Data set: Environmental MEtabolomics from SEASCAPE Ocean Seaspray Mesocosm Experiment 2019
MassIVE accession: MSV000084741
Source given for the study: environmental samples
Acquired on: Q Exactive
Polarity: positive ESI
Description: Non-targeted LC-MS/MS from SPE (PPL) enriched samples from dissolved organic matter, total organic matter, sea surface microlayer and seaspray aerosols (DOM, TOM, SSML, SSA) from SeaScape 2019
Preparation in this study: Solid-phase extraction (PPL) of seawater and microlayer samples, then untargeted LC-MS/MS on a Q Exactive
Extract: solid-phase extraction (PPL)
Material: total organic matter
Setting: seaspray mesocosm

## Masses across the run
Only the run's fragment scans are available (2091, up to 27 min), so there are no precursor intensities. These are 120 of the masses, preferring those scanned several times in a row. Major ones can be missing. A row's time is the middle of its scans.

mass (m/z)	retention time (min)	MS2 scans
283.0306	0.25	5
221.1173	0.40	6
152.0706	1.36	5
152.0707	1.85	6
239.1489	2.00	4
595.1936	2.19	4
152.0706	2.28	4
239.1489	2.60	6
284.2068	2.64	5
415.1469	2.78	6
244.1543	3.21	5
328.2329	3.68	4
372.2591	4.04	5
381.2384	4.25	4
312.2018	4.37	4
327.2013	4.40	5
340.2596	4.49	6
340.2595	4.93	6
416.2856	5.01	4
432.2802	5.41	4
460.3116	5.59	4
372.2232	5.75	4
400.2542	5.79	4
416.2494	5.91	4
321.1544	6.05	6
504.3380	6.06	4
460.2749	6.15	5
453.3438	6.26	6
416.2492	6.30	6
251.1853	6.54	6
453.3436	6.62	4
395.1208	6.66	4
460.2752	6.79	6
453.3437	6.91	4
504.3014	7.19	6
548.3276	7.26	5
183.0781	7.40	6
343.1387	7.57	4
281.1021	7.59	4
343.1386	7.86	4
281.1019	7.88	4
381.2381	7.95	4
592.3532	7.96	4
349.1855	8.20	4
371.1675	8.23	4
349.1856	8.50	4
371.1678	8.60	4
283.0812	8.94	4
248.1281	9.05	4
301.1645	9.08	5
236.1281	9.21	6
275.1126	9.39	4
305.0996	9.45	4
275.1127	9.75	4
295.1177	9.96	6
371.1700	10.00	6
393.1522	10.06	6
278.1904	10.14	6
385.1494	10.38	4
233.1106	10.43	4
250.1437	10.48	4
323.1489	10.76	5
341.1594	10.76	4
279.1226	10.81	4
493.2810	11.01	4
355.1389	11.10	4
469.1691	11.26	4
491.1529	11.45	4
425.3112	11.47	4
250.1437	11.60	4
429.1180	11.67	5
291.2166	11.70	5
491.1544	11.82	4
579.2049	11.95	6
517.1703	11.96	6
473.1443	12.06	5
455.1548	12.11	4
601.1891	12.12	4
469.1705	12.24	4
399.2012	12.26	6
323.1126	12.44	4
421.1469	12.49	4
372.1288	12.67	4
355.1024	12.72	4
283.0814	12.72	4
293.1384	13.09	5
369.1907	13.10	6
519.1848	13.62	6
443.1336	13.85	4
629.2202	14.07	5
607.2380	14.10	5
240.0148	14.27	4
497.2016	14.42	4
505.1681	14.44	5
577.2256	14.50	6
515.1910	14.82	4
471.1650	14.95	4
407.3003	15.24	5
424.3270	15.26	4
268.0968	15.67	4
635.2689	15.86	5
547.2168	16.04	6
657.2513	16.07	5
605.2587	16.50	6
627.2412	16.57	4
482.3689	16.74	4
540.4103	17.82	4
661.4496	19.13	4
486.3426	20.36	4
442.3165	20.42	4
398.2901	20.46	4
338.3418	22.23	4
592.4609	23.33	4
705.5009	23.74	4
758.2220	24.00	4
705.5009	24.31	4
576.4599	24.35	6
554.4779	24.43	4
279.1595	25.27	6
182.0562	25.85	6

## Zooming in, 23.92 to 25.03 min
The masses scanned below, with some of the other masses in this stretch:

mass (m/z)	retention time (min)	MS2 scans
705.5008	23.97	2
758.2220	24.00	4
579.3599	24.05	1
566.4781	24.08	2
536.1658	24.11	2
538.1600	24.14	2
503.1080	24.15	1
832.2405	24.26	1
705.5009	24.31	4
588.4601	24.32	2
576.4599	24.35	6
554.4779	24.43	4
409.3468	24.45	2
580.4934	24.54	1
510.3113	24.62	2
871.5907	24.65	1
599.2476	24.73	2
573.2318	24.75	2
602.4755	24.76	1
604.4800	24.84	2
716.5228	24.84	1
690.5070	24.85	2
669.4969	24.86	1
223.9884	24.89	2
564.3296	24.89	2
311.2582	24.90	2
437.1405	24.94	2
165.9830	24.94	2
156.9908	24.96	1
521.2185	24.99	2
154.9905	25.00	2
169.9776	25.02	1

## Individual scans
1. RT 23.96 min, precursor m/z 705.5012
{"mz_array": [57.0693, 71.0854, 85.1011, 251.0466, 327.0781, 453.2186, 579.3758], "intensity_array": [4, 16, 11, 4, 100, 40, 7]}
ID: Ion formula probably C45H70O4P+. Likely class: Organic phosphoric acids and derivatives.
Chance of each structure for C45H69O4P [M+H]+: tris(2-nonylphenyl) phosphate, CCCCCCCCCc1ccccc1OP(=O)(Oc1ccccc1CCCCCCCCC)Oc1ccccc1CCCCCCCCC: 9% | tris[2-(7-methyloctyl)phenyl] phosphate, CC(C)CCCCCCc1ccccc1OP(=O)(Oc1ccccc1CCCCCCC(C)C)Oc1ccccc1CCCCCCC(C)C: 7% | tris(4-nonylphenyl) phosphate, CCCCCCCCCc1ccc(OP(=O)(Oc2ccc(CCCCCCCCC)cc2)Oc2ccc(CCCCCCCCC)cc2)cc1: 7% | CCCCCCC(C)(C)c1ccc(OP(=O)(Oc2ccc(C(C)(C)CCCCCC)cc2)Oc2ccc(C(C)(C)CCCCCC)cc2)cc1 (in silico): 4% | none of these: 73%
Annotated peaks: 71.0854 C5H11+ | 85.1011 C6H13+ | 251.0466 C12H12O4P+ | 327.0781 C18H16O4P+ | 453.2186 C27H34O4P+

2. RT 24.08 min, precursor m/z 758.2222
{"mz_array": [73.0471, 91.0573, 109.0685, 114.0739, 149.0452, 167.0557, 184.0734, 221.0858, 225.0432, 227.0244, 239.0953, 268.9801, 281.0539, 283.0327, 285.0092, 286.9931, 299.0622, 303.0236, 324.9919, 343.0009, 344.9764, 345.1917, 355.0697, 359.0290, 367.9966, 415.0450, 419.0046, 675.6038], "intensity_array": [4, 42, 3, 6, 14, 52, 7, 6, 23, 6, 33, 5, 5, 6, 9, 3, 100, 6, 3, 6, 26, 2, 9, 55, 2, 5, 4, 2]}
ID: Reads as siloxane background ion.

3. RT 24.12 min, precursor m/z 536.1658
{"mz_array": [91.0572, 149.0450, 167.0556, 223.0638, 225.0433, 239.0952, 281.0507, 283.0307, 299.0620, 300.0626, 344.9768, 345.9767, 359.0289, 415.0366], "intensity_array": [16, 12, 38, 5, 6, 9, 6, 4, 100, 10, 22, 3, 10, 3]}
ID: Reads as siloxane background ion.

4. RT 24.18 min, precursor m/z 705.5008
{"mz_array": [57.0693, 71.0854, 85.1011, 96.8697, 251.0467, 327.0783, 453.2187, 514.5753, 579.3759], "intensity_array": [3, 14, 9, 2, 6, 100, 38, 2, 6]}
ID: Ion formula probably C45H70O4P+. Likely class: Organic phosphoric acids and derivatives.
Chance of each structure for C45H69O4P [M+H]+: tris(2-nonylphenyl) phosphate, CCCCCCCCCc1ccccc1OP(=O)(Oc1ccccc1CCCCCCCCC)Oc1ccccc1CCCCCCCCC: 9% | tris[2-(7-methyloctyl)phenyl] phosphate, CC(C)CCCCCCc1ccccc1OP(=O)(Oc1ccccc1CCCCCCC(C)C)Oc1ccccc1CCCCCCC(C)C: 7% | tris(4-nonylphenyl) phosphate, CCCCCCCCCc1ccc(OP(=O)(Oc2ccc(CCCCCCCCC)cc2)Oc2ccc(CCCCCCCCC)cc2)cc1: 7% | CCCCCCC(C)(C)c1ccc(OP(=O)(Oc2ccc(C(C)(C)CCCCCC)cc2)Oc2ccc(C(C)(C)CCCCCC)cc2)cc1 (in silico): 4% | none of these: 73%
Annotated peaks: 71.0854 C5H11+ | 85.1011 C6H13+ | 251.0467 C12H12O4P+ | 327.0783 C18H16O4P+ | 453.2187 C27H34O4P+

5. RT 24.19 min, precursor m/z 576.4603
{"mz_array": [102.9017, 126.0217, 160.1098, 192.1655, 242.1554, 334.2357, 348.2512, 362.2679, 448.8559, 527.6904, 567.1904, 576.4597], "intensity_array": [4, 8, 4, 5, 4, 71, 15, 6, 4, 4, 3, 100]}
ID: Likely formula C33H63NO5 ([M+Na]+, ion C33H63NNaO5+). Likely class: Carboxylic acids and derivatives.
Chance of each structure for C33H63NO5 [M+Na]+: Topostin B-553, CCCCCCCCCCCCCC(CC(=O)NCC(=O)O)OC(=O)CCCCCCCCCCCC(C)C: 29% | NAGly 15:0/16:0, CCCCCCCCCCCCCCC(=O)OC(CCCCCCCC)CCCCCCC(=O)NCC(=O)O: 26% | CC(C)CCCCCCCCCCCC(=O)OC(CCCCCCCCCCC(C)C)CC(=O)NCC(=O)O: 8% | CC(C)CCCCCCCCCCCC(CC(=O)NCC(=O)O)OC(=O)CCCCCCCCCCC(C)C: 5% | none of these: 32%
Annotated peaks: 160.1098 C9H15NNa+ | 334.2357 C18H33NNaO3+ | 348.2512 C19H35NNaO3+ | 576.4597 C33H63NNaO5+ (precursor)

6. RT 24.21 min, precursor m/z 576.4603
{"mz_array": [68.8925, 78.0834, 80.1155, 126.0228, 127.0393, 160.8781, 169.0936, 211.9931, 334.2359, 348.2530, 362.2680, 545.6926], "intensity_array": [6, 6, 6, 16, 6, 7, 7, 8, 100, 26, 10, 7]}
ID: Likely formula C33H63NO5 ([M+Na]+, ion C33H63NNaO5+). Likely class: Carboxylic acids and derivatives. This scan alone may not settle the call.
Chance of each structure for C33H63NO5 [M+Na]+: CC(C)CCCCCCCCCCCC(CC(=O)NCC(=O)O)OC(=O)CCCCCCCCCCC(C)C: 17% | 2-(9-tetradecanoyloxyheptadecanoylamino)acetic acid, CCCCCCCCCCCCCC(=O)OC(CCCCCCCC)CCCCCCCC(=O)NCC(=O)O: 8% | CCCCCCCCCCCCCC(=O)OC(CCCCCCCCCCCC(C)C)CC(=O)NCC(=O)O: 3% | none of these: 72%
Annotated peaks: 127.0393 C6H7O3+ | 334.2359 C18H33NNaO3+

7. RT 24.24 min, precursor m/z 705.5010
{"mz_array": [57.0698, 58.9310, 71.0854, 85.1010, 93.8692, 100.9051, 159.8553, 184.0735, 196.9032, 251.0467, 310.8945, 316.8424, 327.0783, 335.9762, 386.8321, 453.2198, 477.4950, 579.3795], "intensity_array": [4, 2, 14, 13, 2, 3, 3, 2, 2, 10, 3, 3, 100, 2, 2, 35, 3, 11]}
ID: Ion formula probably C45H70O4P+. Likely class: Organic phosphoric acids and derivatives.
Chance of each structure for C45H69O4P [M+H]+: tris(2-nonylphenyl) phosphate, CCCCCCCCCc1ccccc1OP(=O)(Oc1ccccc1CCCCCCCCC)Oc1ccccc1CCCCCCCCC: 9% | tris[2-(7-methyloctyl)phenyl] phosphate, CC(C)CCCCCCc1ccccc1OP(=O)(Oc1ccccc1CCCCCCC(C)C)Oc1ccccc1CCCCCCC(C)C: 7% | tris(4-nonylphenyl) phosphate, CCCCCCCCCc1ccc(OP(=O)(Oc2ccc(CCCCCCCCC)cc2)Oc2ccc(CCCCCCCCC)cc2)cc1: 7% | CCCCCCC(C)(C)c1ccc(OP(=O)(Oc2ccc(C(C)(C)CCCCCC)cc2)Oc2ccc(C(C)(C)CCCCCC)cc2)cc1 (in silico): 4% | none of these: 73%
Annotated peaks: 57.0698 C4H9+ | 71.0854 C5H11+ | 85.1010 C6H13+ | 251.0467 C12H12O4P+ | 327.0783 C18H16O4P+ | 453.2198 C27H34O4P+

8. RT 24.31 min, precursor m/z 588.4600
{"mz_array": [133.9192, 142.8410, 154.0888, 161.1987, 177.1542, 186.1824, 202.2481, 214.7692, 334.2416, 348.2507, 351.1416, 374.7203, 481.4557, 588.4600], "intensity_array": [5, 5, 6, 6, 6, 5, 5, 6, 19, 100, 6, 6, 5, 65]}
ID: Likely formula C34H63NO5 ([M+Na]+, ion C34H63NNaO5+). This scan alone may not settle the call.
Chance of each structure for C34H63NO5 [M+Na]+: CC(C)CCCCCCCC=CCCC(=O)OC(CCCCCCCCCCCC(C)C)CC(=O)NCC(=O)O: 28% | CCCCCC=CCCCCCCCC(=O)OC(CCCCCCCC)CCCCCCCC(=O)NCC(=O)O: 13% | 2-[9-[(Z)-tetradec-9-enoyl]oxyoctadecanoylamino]acetic acid, CCCCC=CCCCCCCCC(=O)OC(CCCCCCCCC)CCCCCCCC(=O)NCC(=O)O: 3% | none of these: 56%
Annotated peaks: 348.2507 C19H35NNaO3+ | 588.4600 C34H63NNaO5+ (precursor)

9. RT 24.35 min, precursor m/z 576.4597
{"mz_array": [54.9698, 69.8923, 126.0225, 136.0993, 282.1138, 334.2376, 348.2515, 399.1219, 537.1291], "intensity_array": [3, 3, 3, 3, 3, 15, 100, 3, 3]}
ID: Likely formula C33H63NO5 ([M+Na]+, ion C33H63NNaO5+). Likely class: Carboxylic acids and derivatives. This scan alone may not settle the call.
Chance of each structure for C33H63NO5 [M+Na]+: Topostin B-553, CCCCCCCCCCCCCC(CC(=O)NCC(=O)O)OC(=O)CCCCCCCCCCCC(C)C: 26% | NAGly 15:0/16:0, CCCCCCCCCCCCCCC(=O)OC(CCCCCCCC)CCCCCCC(=O)NCC(=O)O: 24% | CC(C)CCCCCCCCCCCC(=O)OC(CCCCCCCCCCC(C)C)CC(=O)NCC(=O)O: 7% | CC(C)CCCCCCCCCCCC(CC(=O)NCC(=O)O)OC(=O)CCCCCCCCCCC(C)C: 5% | none of these: 38%
Annotated peaks: 348.2515 C19H35NNaO3+

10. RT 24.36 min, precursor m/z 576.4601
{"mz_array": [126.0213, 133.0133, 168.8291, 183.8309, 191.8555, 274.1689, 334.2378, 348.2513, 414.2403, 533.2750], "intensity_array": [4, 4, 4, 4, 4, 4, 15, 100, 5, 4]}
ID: Likely formula C33H63NO5 ([M+Na]+, ion C33H63NNaO5+). Likely class: Carboxylic acids and derivatives. This scan alone may not settle the call.
Chance of each structure for C33H63NO5 [M+Na]+: Topostin B-553, CCCCCCCCCCCCCC(CC(=O)NCC(=O)O)OC(=O)CCCCCCCCCCCC(C)C: 26% | NAGly 15:0/16:0, CCCCCCCCCCCCCCC(=O)OC(CCCCCCCC)CCCCCCC(=O)NCC(=O)O: 24% | CC(C)CCCCCCCCCCCC(=O)OC(CCCCCCCCCCC(C)C)CC(=O)NCC(=O)O: 7% | CC(C)CCCCCCCCCCCC(CC(=O)NCC(=O)O)OC(=O)CCCCCCCCCCC(C)C: 5% | none of these: 38%
Annotated peaks: 348.2513 C19H35NNaO3+

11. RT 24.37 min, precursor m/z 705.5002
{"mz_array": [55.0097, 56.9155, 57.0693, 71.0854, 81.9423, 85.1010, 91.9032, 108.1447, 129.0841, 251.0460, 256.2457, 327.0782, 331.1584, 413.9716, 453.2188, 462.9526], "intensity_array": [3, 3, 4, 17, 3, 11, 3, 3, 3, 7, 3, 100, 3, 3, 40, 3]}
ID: Ion formula probably C45H70O4P+. Likely class: Organic phosphoric acids and derivatives.
Chance of each structure for C45H69O4P [M+H]+: tris(2-nonylphenyl) phosphate, CCCCCCCCCc1ccccc1OP(=O)(Oc1ccccc1CCCCCCCCC)Oc1ccccc1CCCCCCCCC: 9% | tris[2-(7-methyloctyl)phenyl] phosphate, CC(C)CCCCCCc1ccccc1OP(=O)(Oc1ccccc1CCCCCCC(C)C)Oc1ccccc1CCCCCCC(C)C: 7% | tris(4-nonylphenyl) phosphate, CCCCCCCCCc1ccc(OP(=O)(Oc2ccc(CCCCCCCCC)cc2)Oc2ccc(CCCCCCCCC)cc2)cc1: 7% | CCCCCCC(C)(C)c1ccc(OP(=O)(Oc2ccc(C(C)(C)CCCCCC)cc2)Oc2ccc(C(C)(C)CCCCCC)cc2)cc1 (in silico): 4% | none of these: 73%
Annotated peaks: 57.0693 C4H9+ | 71.0854 C5H11+ | 85.1010 C6H13+ | 251.0460 C12H12O4P+ | 327.0782 C18H16O4P+ | 453.2188 C27H34O4P+

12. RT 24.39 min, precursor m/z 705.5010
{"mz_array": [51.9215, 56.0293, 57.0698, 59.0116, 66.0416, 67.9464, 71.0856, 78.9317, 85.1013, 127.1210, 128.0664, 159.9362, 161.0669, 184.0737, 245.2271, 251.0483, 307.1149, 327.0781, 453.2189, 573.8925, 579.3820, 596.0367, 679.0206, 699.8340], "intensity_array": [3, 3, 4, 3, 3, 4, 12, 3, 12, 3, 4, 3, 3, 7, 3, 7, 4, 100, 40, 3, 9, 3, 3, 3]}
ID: Ion formula probably C45H70O4P+.
Chance of each structure for C45H69O4P [M+H]+: tris(2-nonylphenyl) phosphate, CCCCCCCCCc1ccccc1OP(=O)(Oc1ccccc1CCCCCCCCC)Oc1ccccc1CCCCCCCCC: 9% | tris[2-(7-methyloctyl)phenyl] phosphate, CC(C)CCCCCCc1ccccc1OP(=O)(Oc1ccccc1CCCCCCC(C)C)Oc1ccccc1CCCCCCC(C)C: 7% | tris(4-nonylphenyl) phosphate, CCCCCCCCCc1ccc(OP(=O)(Oc2ccc(CCCCCCCCC)cc2)Oc2ccc(CCCCCCCCC)cc2)cc1: 7% | CCCCCCC(C)(C)c1ccc(OP(=O)(Oc2ccc(C(C)(C)CCCCCC)cc2)Oc2ccc(C(C)(C)CCCCCC)cc2)cc1 (in silico): 4% | none of these: 73%
Annotated peaks: 71.0856 C5H11+ | 85.1013 C6H13+ | 327.0781 C18H16O4P+ | 453.2189 C27H34O4P+

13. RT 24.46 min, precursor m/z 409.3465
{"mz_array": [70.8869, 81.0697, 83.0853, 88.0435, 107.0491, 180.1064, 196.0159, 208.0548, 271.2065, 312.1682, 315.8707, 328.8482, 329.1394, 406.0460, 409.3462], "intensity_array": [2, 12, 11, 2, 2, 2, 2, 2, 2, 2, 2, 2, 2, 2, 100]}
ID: Tentatively CCC(C=CC(C)C1CCC2C3C(=O)C=C4C=CCCC4(C)C3CCC12C)C(C)C or a related isomer (C29H44O, [M+H]+). Likely class: Steroids and steroid derivatives. This scan alone may not settle the call.
Chance of each structure for C29H44O [M+H]+: CCC(C=CC(C)C1CCC2C3C(=O)C=C4C=CCCC4(C)C3CCC12C)C(C)C: 38% | CCC(C=CC(C)C1CCC2C3CC(=O)C4=CC=CCC4(C)C3CCC12C)C(C)C: 14% | none of these: 48%
Annotated peaks: 81.0697 C6H9+ | 83.0853 C6H11+ | 107.0491 C7H7O+ | 271.2065 C19H27O+ | 409.3462 C29H45O+ (precursor)

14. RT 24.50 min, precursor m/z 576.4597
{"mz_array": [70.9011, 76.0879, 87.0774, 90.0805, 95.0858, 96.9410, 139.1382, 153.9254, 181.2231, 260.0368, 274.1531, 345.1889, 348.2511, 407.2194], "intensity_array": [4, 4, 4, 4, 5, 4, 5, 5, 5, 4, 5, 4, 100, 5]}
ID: Likely formula C33H63NO5 ([M+Na]+, ion C33H63NNaO5+). Likely class: Carboxylic acids and derivatives. This scan alone may not settle the call.
Chance of each structure for C33H63NO5 [M+Na]+: Topostin B-553, CCCCCCCCCCCCCC(CC(=O)NCC(=O)O)OC(=O)CCCCCCCCCCCC(C)C: 26% | NAGly 15:0/16:0, CCCCCCCCCCCCCCC(=O)OC(CCCCCCCC)CCCCCCC(=O)NCC(=O)O: 24% | CC(C)CCCCCCCCCCCC(=O)OC(CCCCCCCCCCC(C)C)CC(=O)NCC(=O)O: 7% | CC(C)CCCCCCCCCCCC(CC(=O)NCC(=O)O)OC(=O)CCCCCCCCCCC(C)C: 5% | none of these: 38%
Annotated peaks: 95.0858 C7H11+ | 348.2511 C19H35NNaO3+

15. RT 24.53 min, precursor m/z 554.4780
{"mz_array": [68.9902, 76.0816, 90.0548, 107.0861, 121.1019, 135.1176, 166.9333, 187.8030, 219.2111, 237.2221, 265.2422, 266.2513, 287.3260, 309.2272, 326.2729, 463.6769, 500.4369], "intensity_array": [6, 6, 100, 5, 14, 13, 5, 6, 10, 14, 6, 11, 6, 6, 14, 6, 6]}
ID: This mass peaks at the same time as that of scan 5, and together they fit one molecule, C33H63NO5, as [M+Na]+ there and [M+H]+ here. [M+H]+ of C33H63NO5; probably NAGly 15:0/16:0, CCCCCCCCCCCCCCC(=O)OC(CCCCCCCC)CCCCCCC(=O)NCC(=O)O or a near isomer. Likely class: Carboxylic acids and derivatives. Another ion of the same compound would help confirm this.
Annotated peaks: 90.0548 C3H8NO2+ | 107.0861 C8H11+ | 121.1019 C9H13+ | 135.1176 C10H15+ | 219.2111 C16H27+ | 237.2221 C16H29O+

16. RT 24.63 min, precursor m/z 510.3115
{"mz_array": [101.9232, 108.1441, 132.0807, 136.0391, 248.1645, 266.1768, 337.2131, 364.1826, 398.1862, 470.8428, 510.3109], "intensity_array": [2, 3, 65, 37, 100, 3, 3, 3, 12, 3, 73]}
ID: [M+H]+ of C33H39N3O2, probably Cyasorb, CCCCCCCCOc1ccc(-c2nc(-c3ccc(C)cc3C)nc(-c3ccc(C)cc3C)n2)c(O)c1. Likely class: Phenol ethers.
Chance of each structure for C33H39N3O2 [M+H]+: Cyasorb, CCCCCCCCOc1ccc(-c2nc(-c3ccc(C)cc3C)nc(-c3ccc(C)cc3C)n2)c(O)c1: 82% | CCCCC(CC)COc1ccc(-c2nc(-c3ccc(C)cc3C)nc(-c3ccc(C)cc3C)n2)c(O)c1: 3% | none of these: 15%
Annotated peaks: 132.0807 C9H10N+ | 136.0391 C7H6NO2+ | 248.1645 C15H22NO2+ | 398.1862 C25H24N3O2+ | 510.3109 C33H40N3O2+ (precursor)

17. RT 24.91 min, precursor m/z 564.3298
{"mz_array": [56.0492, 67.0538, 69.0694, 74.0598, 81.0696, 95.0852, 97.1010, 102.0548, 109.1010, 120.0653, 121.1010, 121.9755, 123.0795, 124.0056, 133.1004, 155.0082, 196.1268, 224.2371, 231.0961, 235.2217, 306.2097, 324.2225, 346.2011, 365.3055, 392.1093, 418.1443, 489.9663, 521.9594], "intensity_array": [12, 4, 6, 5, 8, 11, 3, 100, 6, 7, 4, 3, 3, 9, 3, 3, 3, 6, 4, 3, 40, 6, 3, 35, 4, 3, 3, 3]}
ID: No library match. No formula scored well. By mass alone: 120.0653 C4H10NO3+, 109.1010 C8H13+, 102.0548 C4H8NO2+, 95.0852 C7H11+, 81.0696 C6H9+, 69.0694 C5H9+, 56.0492 C3H6N+.

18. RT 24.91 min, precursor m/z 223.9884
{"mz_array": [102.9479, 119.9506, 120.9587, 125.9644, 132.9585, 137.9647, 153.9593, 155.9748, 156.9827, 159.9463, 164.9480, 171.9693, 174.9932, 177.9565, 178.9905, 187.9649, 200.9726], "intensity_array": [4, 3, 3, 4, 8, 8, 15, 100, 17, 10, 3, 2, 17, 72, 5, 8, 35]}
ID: Reads as inorganic or metal-containing ion.

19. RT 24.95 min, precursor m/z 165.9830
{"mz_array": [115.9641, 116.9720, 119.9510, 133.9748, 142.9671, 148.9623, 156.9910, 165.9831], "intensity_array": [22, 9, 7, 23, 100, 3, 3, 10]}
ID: Reads as inorganic or metal-containing ion.

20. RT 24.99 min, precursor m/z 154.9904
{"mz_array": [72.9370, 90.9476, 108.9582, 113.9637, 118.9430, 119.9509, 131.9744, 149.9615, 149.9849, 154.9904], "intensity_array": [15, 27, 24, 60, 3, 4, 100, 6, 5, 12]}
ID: Reads as inorganic or metal-containing ion.

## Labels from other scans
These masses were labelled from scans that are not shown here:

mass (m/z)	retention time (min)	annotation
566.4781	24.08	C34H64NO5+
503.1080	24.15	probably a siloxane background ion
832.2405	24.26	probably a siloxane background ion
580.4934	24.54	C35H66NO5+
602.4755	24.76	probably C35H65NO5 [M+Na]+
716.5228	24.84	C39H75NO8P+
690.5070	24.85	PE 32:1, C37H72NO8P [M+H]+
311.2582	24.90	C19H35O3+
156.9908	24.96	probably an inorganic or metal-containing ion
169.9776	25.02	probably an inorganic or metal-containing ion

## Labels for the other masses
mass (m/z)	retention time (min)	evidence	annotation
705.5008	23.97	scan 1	tentatively C45H70O4P+
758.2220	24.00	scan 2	probably a siloxane background ion
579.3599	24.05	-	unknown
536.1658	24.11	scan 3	probably a siloxane background ion
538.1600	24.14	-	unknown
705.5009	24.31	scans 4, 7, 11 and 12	tentatively C45H70O4P+
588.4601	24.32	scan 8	probably C34H63NO5 [M+Na]+
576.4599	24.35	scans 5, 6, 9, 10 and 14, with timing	probably [M+Na]+ of the molecule that gives 554.4779 (likely NAGly 15:0/16:0 or an isomer)
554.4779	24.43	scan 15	likely NAGly 15:0/16:0 or an isomer, C33H63NO5 [M+H]+
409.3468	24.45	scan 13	tentatively CCC(C=CC(C)C1CCC2C3C(=O)C=C4C=CCCC4(C)C3CCC12C)C(C)C or an isomer, C29H44O [M+H]+
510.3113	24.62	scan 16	likely Cyasorb, C33H39N3O2 [M+H]+, usually a lab contaminant
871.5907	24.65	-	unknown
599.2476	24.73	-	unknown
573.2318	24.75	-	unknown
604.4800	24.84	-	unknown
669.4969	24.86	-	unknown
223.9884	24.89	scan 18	probably an inorganic or metal-containing ion
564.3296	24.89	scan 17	unknown
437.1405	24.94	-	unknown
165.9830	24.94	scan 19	probably an inorganic or metal-containing ion
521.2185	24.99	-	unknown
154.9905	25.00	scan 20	probably an inorganic or metal-containing ion

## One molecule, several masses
- At 24.43 min, 2 masses probably come from one molecule, likely NAGly 15:0/16:0 or an isomer (C33H63NO5): 554.4779 [M+H]+ and 576.4599 [M+Na]+.